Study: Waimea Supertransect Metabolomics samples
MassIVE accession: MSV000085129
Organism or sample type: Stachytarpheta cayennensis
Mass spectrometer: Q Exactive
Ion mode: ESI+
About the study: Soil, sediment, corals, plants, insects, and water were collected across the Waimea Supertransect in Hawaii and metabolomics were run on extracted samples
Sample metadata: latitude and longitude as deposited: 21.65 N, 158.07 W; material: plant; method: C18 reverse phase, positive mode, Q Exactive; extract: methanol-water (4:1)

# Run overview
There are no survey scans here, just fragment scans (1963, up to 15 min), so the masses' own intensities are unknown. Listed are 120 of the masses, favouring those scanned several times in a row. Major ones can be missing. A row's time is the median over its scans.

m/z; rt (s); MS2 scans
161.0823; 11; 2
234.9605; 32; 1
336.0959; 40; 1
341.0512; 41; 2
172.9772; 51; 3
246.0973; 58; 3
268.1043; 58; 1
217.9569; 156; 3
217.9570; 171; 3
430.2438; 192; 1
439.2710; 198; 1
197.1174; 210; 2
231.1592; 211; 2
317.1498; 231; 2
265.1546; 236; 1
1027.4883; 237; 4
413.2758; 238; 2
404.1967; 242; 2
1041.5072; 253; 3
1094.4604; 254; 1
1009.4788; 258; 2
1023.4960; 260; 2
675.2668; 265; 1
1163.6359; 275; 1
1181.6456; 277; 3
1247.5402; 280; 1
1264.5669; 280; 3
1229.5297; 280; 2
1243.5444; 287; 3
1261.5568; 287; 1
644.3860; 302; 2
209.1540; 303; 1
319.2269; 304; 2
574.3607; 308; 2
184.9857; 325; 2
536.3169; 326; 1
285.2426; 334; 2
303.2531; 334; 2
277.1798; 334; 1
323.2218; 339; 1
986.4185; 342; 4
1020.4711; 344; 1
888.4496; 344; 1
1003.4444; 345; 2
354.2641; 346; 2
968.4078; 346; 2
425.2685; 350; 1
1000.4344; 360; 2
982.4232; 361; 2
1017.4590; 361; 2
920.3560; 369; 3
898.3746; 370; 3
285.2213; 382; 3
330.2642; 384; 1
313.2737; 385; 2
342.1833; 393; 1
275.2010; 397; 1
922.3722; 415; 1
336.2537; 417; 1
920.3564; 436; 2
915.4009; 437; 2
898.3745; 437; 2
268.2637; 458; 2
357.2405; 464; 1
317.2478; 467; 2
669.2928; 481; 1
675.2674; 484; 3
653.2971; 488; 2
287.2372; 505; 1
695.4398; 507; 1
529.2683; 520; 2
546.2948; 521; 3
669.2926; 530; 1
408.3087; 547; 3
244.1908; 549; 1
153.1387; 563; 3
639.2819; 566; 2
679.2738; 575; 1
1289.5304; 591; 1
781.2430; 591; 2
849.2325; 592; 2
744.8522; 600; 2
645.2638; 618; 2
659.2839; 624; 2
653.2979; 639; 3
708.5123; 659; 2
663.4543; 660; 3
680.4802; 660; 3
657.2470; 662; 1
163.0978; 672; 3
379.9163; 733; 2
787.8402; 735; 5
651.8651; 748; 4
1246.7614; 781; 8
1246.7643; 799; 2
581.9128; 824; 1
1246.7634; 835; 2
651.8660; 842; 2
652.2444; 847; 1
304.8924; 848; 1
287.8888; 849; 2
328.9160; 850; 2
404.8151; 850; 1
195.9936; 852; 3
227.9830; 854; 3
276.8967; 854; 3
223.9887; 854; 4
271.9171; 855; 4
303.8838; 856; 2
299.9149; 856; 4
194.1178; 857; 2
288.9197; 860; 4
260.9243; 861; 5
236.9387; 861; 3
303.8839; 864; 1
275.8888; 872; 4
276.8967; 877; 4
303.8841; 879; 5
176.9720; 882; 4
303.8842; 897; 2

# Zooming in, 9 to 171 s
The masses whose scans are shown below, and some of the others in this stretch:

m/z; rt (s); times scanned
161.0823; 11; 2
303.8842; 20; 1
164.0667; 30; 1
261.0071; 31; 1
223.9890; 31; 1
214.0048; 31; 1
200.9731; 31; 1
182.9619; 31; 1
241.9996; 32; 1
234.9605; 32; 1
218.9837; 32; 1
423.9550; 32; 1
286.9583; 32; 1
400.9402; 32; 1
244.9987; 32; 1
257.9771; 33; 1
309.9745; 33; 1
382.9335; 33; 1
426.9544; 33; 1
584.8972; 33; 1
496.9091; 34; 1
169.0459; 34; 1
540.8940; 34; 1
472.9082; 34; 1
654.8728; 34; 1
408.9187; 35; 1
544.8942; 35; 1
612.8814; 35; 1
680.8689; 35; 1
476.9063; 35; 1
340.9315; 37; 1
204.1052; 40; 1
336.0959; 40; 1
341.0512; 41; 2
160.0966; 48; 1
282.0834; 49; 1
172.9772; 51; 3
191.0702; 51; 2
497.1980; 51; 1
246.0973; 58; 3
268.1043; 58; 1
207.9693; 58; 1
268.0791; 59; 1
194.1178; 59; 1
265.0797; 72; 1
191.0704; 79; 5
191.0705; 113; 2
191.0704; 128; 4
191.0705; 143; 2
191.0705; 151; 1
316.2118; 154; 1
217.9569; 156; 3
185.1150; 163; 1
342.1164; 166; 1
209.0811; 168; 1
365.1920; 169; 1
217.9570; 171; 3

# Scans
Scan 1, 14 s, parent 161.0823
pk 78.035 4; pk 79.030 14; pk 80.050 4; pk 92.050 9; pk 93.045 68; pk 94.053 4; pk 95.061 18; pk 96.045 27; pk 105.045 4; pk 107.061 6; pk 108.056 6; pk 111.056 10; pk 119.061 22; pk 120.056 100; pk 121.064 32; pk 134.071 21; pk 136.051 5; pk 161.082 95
Ion formula C8H9N4+; adduct and structure open. Estimated probability 1.00.
Assigned peaks: 161.082 precursor; 134.071 C7H8N3+ loss of HCN; 121.064 C6H7N3+•; 120.056 C6H6N3+ loss of C2H3N; 119.061 C7H7N2+ loss of CH2N2; 108.056 C5H6N3+ loss of C3H3N; 107.061 C6H7N2+ loss of C2H2N2; 95.061 C5H7N2+ loss of C3H2N2; 93.045 C5H5N2+ loss of C3H4N2; 92.050 C6H6N+ loss of C2H3N3; 80.050 C5H6N+ loss of C3H3N3; 79.030 C4H3N2+ loss of C4H6N2

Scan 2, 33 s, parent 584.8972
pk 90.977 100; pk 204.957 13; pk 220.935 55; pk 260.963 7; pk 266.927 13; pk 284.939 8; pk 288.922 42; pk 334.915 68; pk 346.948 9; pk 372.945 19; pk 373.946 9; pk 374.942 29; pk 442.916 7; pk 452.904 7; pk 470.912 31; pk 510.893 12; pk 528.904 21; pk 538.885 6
Likely inorganic or metal-containing ion. Estimated probability 0.80.

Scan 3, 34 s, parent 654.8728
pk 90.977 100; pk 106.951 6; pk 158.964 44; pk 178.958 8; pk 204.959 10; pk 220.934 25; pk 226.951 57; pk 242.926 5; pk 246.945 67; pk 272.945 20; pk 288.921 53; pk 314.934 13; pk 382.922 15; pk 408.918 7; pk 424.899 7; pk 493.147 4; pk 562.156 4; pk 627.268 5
Likely inorganic or metal-containing ion. Estimated probability 0.80.

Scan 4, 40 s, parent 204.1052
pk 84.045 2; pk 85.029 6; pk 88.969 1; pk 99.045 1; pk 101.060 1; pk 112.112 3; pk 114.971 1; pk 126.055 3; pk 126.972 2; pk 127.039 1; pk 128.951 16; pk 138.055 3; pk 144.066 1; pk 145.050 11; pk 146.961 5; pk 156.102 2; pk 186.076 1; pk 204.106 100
Formula: undetermined. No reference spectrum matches.

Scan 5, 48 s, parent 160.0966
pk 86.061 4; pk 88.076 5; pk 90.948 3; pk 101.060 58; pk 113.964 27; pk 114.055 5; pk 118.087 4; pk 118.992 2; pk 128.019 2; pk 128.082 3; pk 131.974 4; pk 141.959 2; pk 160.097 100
Best ion formula, uncertain: C7H14NO3+. A better scan would help confirm this. Estimated probability 0.89.
Assigned peaks: 160.097 precursor; 118.087 C5H12NO2+ loss of C2H2O; 114.055 C5H8NO2+ loss of C2H6O; 101.060 C5H9O2+ loss of C2H5NO; 88.076 C4H10NO+ loss of C3H4O2; 86.061 C4H8NO+ loss of C3H6O2

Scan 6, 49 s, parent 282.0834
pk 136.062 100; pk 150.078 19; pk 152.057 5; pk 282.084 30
Ion C10H12N5O5+, likely [M+H]+ of C10H11N5O5; structure open. Estimated probability 0.88.
Candidates for C10H11N5O5 [M+H]+, with the chance of each: 9-riburonosyladenine, Nc1ncnc2c1ncn2C1OC(C(=O)O)C(O)C1O 0.39; other 0.61
Assigned peaks: 282.084 precursor; 136.062 C5H6N5+

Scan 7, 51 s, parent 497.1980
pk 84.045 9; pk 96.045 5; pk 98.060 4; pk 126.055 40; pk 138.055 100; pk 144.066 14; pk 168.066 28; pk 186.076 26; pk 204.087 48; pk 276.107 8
(NAG)(NAM)-None, C19H32N2O13, [M+H]+, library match (level 2). SMILES CC(=O)NC1C(OC2C(CO)OC(O)C(NC(C)=O)C2OC(C)C(=O)O)OC(CO)C(O)C1O. Class: Organooxygen compounds.
Assigned peaks: 204.087 C8H14NO5+ HexNAc oxonium; 186.076 C8H12NO4+; 168.066 C8H10NO3+; 144.066 C6H10NO3+; 138.055 C7H8NO2+; 126.055 C6H8NO2+; 98.060 C5H8NO+; 84.045 C4H6NO+

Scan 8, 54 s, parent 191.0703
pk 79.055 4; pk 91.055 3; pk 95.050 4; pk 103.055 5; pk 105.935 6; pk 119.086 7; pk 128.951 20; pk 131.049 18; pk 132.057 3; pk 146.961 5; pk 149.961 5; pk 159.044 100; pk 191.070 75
Ion formula C11H11O3+; adduct and structure open. Estimated probability 0.97.
Assigned peaks: 191.070 precursor; 159.044 C10H7O2+ loss of CH4O; 131.049 C9H7O+ loss of C2H4O2; 119.086 C9H11+ loss of C2O3; 103.055 C8H7+ loss of C3H4O3; 95.050 C6H7O+ loss of C5H4O2

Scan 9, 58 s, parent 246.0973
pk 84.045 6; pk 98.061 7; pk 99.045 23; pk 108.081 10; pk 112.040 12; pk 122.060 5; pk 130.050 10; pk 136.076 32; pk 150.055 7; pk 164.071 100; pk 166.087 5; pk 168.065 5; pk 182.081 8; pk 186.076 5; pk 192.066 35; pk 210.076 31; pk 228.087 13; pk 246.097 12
Ion C10H16NO6+, likely [M+H]+ of C10H15NO6; structure open. Estimated probability 0.78.
Assigned peaks: 246.097 precursor; 228.087 C10H14NO5+ loss of H2O; 210.076 C10H12NO4+ loss of 2 H2O; 192.066 C10H10NO3+ loss of 3 H2O; 186.076 C8H12NO4+ loss of C2H4O2; 182.081 C9H12NO3+ loss of CH2O2 + H2O; 168.065 C8H10NO3+ loss of C2H6O3; 166.087 C9H12NO2+ loss of CH4O4; 164.071 C9H10NO2+; 150.055 C8H8NO2+; 136.076 C8H10NO+; 130.050 C5H8NO3+; 122.060 C7H8NO+; 112.040 C5H6NO2+; 108.081 C7H10N+; 99.045 C5H7O2+; 98.061 C5H8NO+; 84.045 C4H6NO+

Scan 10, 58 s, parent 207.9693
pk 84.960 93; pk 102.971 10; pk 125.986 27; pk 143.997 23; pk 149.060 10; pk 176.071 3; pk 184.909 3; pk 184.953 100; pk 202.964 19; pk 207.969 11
Likely inorganic or metal-containing ion. Estimated probability 0.80.

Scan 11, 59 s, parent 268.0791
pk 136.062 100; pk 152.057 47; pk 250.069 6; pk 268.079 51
Comes out with scan 9, and the two masses fit one molecule, C10H15NO6, as [M+H]+ there and [M+Na]+ here. So this ion is probably C10H15NNaO6+.
Assigned peaks: 268.079 precursor; 250.069 C10H13NNaO5+ loss of H2O; 152.057 C4H10NO5+; 136.062 C4H10NO4+

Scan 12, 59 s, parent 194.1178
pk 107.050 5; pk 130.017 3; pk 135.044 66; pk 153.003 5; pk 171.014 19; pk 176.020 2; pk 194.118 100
Ion formula C11H16NO2+; adduct and structure open. A better scan would help confirm this. Estimated probability 0.92.
Assigned peaks: 194.118 precursor; 135.044 C8H7O2+ loss of C3H9N; 107.050 C7H7O+ loss of C4H9NO

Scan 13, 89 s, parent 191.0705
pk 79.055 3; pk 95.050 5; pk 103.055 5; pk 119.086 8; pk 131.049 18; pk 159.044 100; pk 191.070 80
Ion formula C11H11O3+; adduct and structure open. Estimated probability 1.00.
Assigned peaks: 191.070 precursor; 159.044 C10H7O2+ loss of CH4O; 131.049 C9H7O+ loss of C2H4O2; 119.086 C9H11+ loss of C2O3; 103.055 C8H7+ loss of C3H4O3; 95.050 C6H7O+ loss of C5H4O2

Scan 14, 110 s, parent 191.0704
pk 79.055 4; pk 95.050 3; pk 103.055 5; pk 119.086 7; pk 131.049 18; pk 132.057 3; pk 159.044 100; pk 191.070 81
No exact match. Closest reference: Sinapyl alcohol, COc1cc(C=CCO)cc(OC)c1O ([M+H-H2O]+ 193.0859), shifted by -2.0157 (-H2). That gives C11H11O3+. The scaffold is a hypothesis.
Assigned peaks: 191.070 precursor; 159.044 C10H7O2+ loss of CH4O; 131.049 C9H7O+ loss of C2H4O2; 119.086 C9H11+ loss of C2O3; 103.055 C8H7+ loss of C3H4O3; 95.050 C6H7O+ loss of C5H4O2; 79.055 C6H7+

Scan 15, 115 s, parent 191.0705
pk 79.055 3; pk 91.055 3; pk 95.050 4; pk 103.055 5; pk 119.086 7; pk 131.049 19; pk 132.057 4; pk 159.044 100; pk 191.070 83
Ion formula C11H11O3+; adduct and structure open. Estimated probability 1.00.
Assigned peaks: 191.070 precursor; 159.044 C10H7O2+ loss of CH4O; 131.049 C9H7O+ loss of C2H4O2; 119.086 C9H11+ loss of C2O3; 103.055 C8H7+ loss of C3H4O3; 95.050 C6H7O+ loss of C5H4O2

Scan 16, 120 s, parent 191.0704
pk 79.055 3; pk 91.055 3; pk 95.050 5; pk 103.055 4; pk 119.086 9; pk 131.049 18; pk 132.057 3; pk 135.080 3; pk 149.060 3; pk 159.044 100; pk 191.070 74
Ion formula C11H11O3+; adduct and structure open. Estimated probability 1.00.
Assigned peaks: 191.070 precursor; 159.044 C10H7O2+ loss of CH4O; 131.049 C9H7O+ loss of C2H4O2; 119.086 C9H11+ loss of C2O3; 103.055 C8H7+ loss of C3H4O3; 95.050 C6H7O+ loss of C5H4O2

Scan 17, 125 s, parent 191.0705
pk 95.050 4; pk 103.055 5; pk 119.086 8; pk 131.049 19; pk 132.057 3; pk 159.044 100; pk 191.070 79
Ion formula C11H11O3+; adduct and structure open. Estimated probability 1.00.
Assigned peaks: 191.070 precursor; 159.044 C10H7O2+ loss of CH4O; 131.049 C9H7O+ loss of C2H4O2; 119.086 C9H11+ loss of C2O3; 103.055 C8H7+ loss of C3H4O3; 95.050 C6H7O+ loss of C5H4O2

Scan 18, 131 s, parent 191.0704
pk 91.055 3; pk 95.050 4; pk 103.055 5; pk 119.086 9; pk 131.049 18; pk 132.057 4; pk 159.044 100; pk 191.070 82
Ion formula C11H11O3+; adduct and structure open. Estimated probability 1.00.
Assigned peaks: 191.070 precursor; 159.044 C10H7O2+ loss of CH4O; 131.049 C9H7O+ loss of C2H4O2; 119.086 C9H11+ loss of C2O3; 103.055 C8H7+ loss of C3H4O3; 95.050 C6H7O+ loss of C5H4O2

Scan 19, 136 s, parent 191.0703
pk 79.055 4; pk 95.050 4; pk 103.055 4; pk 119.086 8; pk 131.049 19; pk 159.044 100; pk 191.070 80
Ion formula C11H11O3+; adduct and structure open. Estimated probability 1.00.
Assigned peaks: 191.070 precursor; 159.044 C10H7O2+ loss of CH4O; 131.049 C9H7O+ loss of C2H4O2; 119.086 C9H11+ loss of C2O3

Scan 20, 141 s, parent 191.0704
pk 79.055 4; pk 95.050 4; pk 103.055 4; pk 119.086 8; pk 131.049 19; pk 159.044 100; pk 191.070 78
Ion formula C11H11O3+; adduct and structure open. Estimated probability 1.00.
Assigned peaks: 191.070 precursor; 159.044 C10H7O2+ loss of CH4O; 131.049 C9H7O+ loss of C2H4O2; 119.086 C9H11+ loss of C2O3; 103.055 C8H7+ loss of C3H4O3; 79.055 C6H7+

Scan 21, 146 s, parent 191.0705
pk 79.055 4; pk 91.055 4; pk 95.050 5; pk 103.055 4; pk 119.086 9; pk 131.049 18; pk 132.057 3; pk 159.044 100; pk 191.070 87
Ion formula C11H11O3+; adduct and structure open. Estimated probability 1.00.
Assigned peaks: 191.070 precursor; 159.044 C10H7O2+ loss of CH4O; 131.049 C9H7O+ loss of C2H4O2; 119.086 C9H11+ loss of C2O3; 103.055 C8H7+ loss of C3H4O3; 95.050 C6H7O+ loss of C5H4O2

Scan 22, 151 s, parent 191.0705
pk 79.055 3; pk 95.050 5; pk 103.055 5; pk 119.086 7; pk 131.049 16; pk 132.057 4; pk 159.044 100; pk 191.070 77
Ion formula C11H11O3+; adduct and structure open. Estimated probability 1.00.
Assigned peaks: 191.070 precursor; 159.044 C10H7O2+ loss of CH4O; 131.049 C9H7O+ loss of C2H4O2; 119.086 C9H11+ loss of C2O3; 103.055 C8H7+ loss of C3H4O3; 95.050 C6H7O+ loss of C5H4O2

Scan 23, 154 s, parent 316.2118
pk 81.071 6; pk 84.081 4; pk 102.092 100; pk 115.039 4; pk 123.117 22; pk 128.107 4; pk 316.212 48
Ion C16H30NO5+, likely [M+H]+ of C16H29NO5; structure open. Estimated probability 0.91. Class: Fatty Acyls.
Candidates for C16H29NO5 [M+H]+, with the chance of each: COC(=O)CCC(=O)OCCN1C(C)(C)CC(O)CC1(C)C 0.11; CC1(C)CC(OC(=O)CCCC(=O)O)CC(C)(C)N1CCO (in silico) 0.03; COC(=O)CCC(=O)OC1CC(C)(C)N(CCO)C(C)(C)C1 (in silico) 0.03; other 0.83
Assigned peaks: 316.212 precursor; 128.107 C7H14NO+; 123.117 C9H15+; 102.092 C5H12NO+; 81.071 C6H9+

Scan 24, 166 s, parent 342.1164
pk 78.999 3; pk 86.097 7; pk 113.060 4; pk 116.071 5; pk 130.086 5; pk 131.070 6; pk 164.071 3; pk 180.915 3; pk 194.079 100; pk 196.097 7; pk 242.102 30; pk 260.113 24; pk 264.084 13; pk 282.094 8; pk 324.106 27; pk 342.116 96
Mass differences fit H2O to 324.106. Formula: undetermined. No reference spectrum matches.

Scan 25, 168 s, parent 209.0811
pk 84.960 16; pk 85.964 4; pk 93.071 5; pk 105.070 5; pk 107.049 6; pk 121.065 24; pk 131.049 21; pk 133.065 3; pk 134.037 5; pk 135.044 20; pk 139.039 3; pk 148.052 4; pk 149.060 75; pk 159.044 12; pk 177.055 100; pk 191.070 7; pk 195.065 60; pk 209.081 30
Ion formula C11H13O4+; adduct and structure open. Estimated probability 1.00.
Assigned peaks: 209.081 precursor; 195.065 C10H11O4+ loss of CH2; 191.070 C11H11O3+ loss of H2O; 177.055 C10H9O3+ loss of CH4O; 159.044 C10H7O2+; 149.060 C9H9O2+ loss of C2H4O2; 135.044 C8H7O2+ loss of C3H6O2; 131.049 C9H7O+ loss of C2H6O3; 121.065 C8H9O+ loss of C3H4O3; 107.049 C7H7O+; 105.070 C8H9+; 93.071 C7H9+

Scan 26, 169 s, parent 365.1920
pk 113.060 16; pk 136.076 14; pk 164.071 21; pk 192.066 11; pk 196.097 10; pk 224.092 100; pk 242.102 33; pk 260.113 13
Best ion formula, uncertain: C15H29N2O8+. This ion alone may not settle the call. Much of the strong signal is not assigned to this ion.

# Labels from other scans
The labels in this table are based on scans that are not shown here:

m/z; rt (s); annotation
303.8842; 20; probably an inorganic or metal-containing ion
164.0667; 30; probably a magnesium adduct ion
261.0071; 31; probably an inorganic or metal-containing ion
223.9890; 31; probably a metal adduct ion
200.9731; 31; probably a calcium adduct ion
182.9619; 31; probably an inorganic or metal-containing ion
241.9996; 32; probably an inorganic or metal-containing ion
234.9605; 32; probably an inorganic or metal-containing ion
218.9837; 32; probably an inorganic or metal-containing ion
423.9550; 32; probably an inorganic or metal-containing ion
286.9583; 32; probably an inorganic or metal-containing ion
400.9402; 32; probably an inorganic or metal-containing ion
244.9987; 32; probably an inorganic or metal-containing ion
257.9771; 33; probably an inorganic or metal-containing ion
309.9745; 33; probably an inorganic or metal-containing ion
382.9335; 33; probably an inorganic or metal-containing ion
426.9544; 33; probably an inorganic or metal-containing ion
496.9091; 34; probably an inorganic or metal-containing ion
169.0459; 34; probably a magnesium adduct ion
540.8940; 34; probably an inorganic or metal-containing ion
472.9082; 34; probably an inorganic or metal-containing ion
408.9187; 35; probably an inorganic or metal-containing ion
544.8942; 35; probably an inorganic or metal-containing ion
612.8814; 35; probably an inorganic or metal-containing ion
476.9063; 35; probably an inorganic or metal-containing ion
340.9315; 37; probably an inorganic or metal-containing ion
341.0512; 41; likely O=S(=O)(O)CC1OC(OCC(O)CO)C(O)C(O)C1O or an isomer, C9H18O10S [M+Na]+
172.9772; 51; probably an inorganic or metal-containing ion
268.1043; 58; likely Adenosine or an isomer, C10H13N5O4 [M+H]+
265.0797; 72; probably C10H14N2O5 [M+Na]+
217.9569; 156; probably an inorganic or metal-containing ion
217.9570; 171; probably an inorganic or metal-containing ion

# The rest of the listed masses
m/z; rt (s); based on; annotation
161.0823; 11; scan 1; C8H9N4+
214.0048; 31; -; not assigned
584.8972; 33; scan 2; probably an inorganic or metal-containing ion
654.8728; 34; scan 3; probably an inorganic or metal-containing ion
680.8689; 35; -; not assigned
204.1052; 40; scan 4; not assigned
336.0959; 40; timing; probably [M+NH4]+ of the molecule that gives 341.0512 (likely O=S(=O)(O)CC1OC(OCC(O)CO)C(O)C(O)C1O or an isomer)
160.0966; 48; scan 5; tentatively C7H14NO3+
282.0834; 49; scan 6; probably C10H11N5O5 [M+H]+
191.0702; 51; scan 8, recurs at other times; C11H11O3+ (perhaps background, or a peak's tail)
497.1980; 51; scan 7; putatively (NAG)(NAM)-None, C19H32N2O13 [M+H]+
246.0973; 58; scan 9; probably C10H15NO6 [M+H]+
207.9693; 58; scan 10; probably an inorganic or metal-containing ion
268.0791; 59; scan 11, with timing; probably [M+Na]+ of the molecule that gives 246.0973 (C10H15NO6)
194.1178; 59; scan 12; probably C11H16NO2+
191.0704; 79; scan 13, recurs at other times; C11H11O3+ (perhaps background, or a peak's tail)
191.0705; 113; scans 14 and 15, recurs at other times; C11H11O3+ (perhaps background, or a peak's tail)
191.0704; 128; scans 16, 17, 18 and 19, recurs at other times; C11H11O3+ (perhaps background, or a peak's tail)
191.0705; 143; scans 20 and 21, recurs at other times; C11H11O3+ (perhaps background, or a peak's tail)
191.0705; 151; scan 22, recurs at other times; C11H11O3+ (perhaps background, or a peak's tail)
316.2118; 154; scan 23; probably C16H29NO5 [M+H]+
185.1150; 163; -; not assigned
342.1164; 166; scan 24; not assigned
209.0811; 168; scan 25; C11H13O4+
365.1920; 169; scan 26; tentatively C15H29N2O8+ (the spectrum may be mixed)

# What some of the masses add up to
- At 41 s, 2 masses probably come from one molecule, likely O=S(=O)(O)CC1OC(OCC(O)CO)C(O)C(O)C1O or an isomer (C9H18O10S): 341.0512 [M+Na]+ and 336.0959 [M+NH4]+.
- At 58 s, 2 masses probably come from one molecule, C10H15NO6: 246.0973 [M+H]+ and 268.0791 [M+Na]+.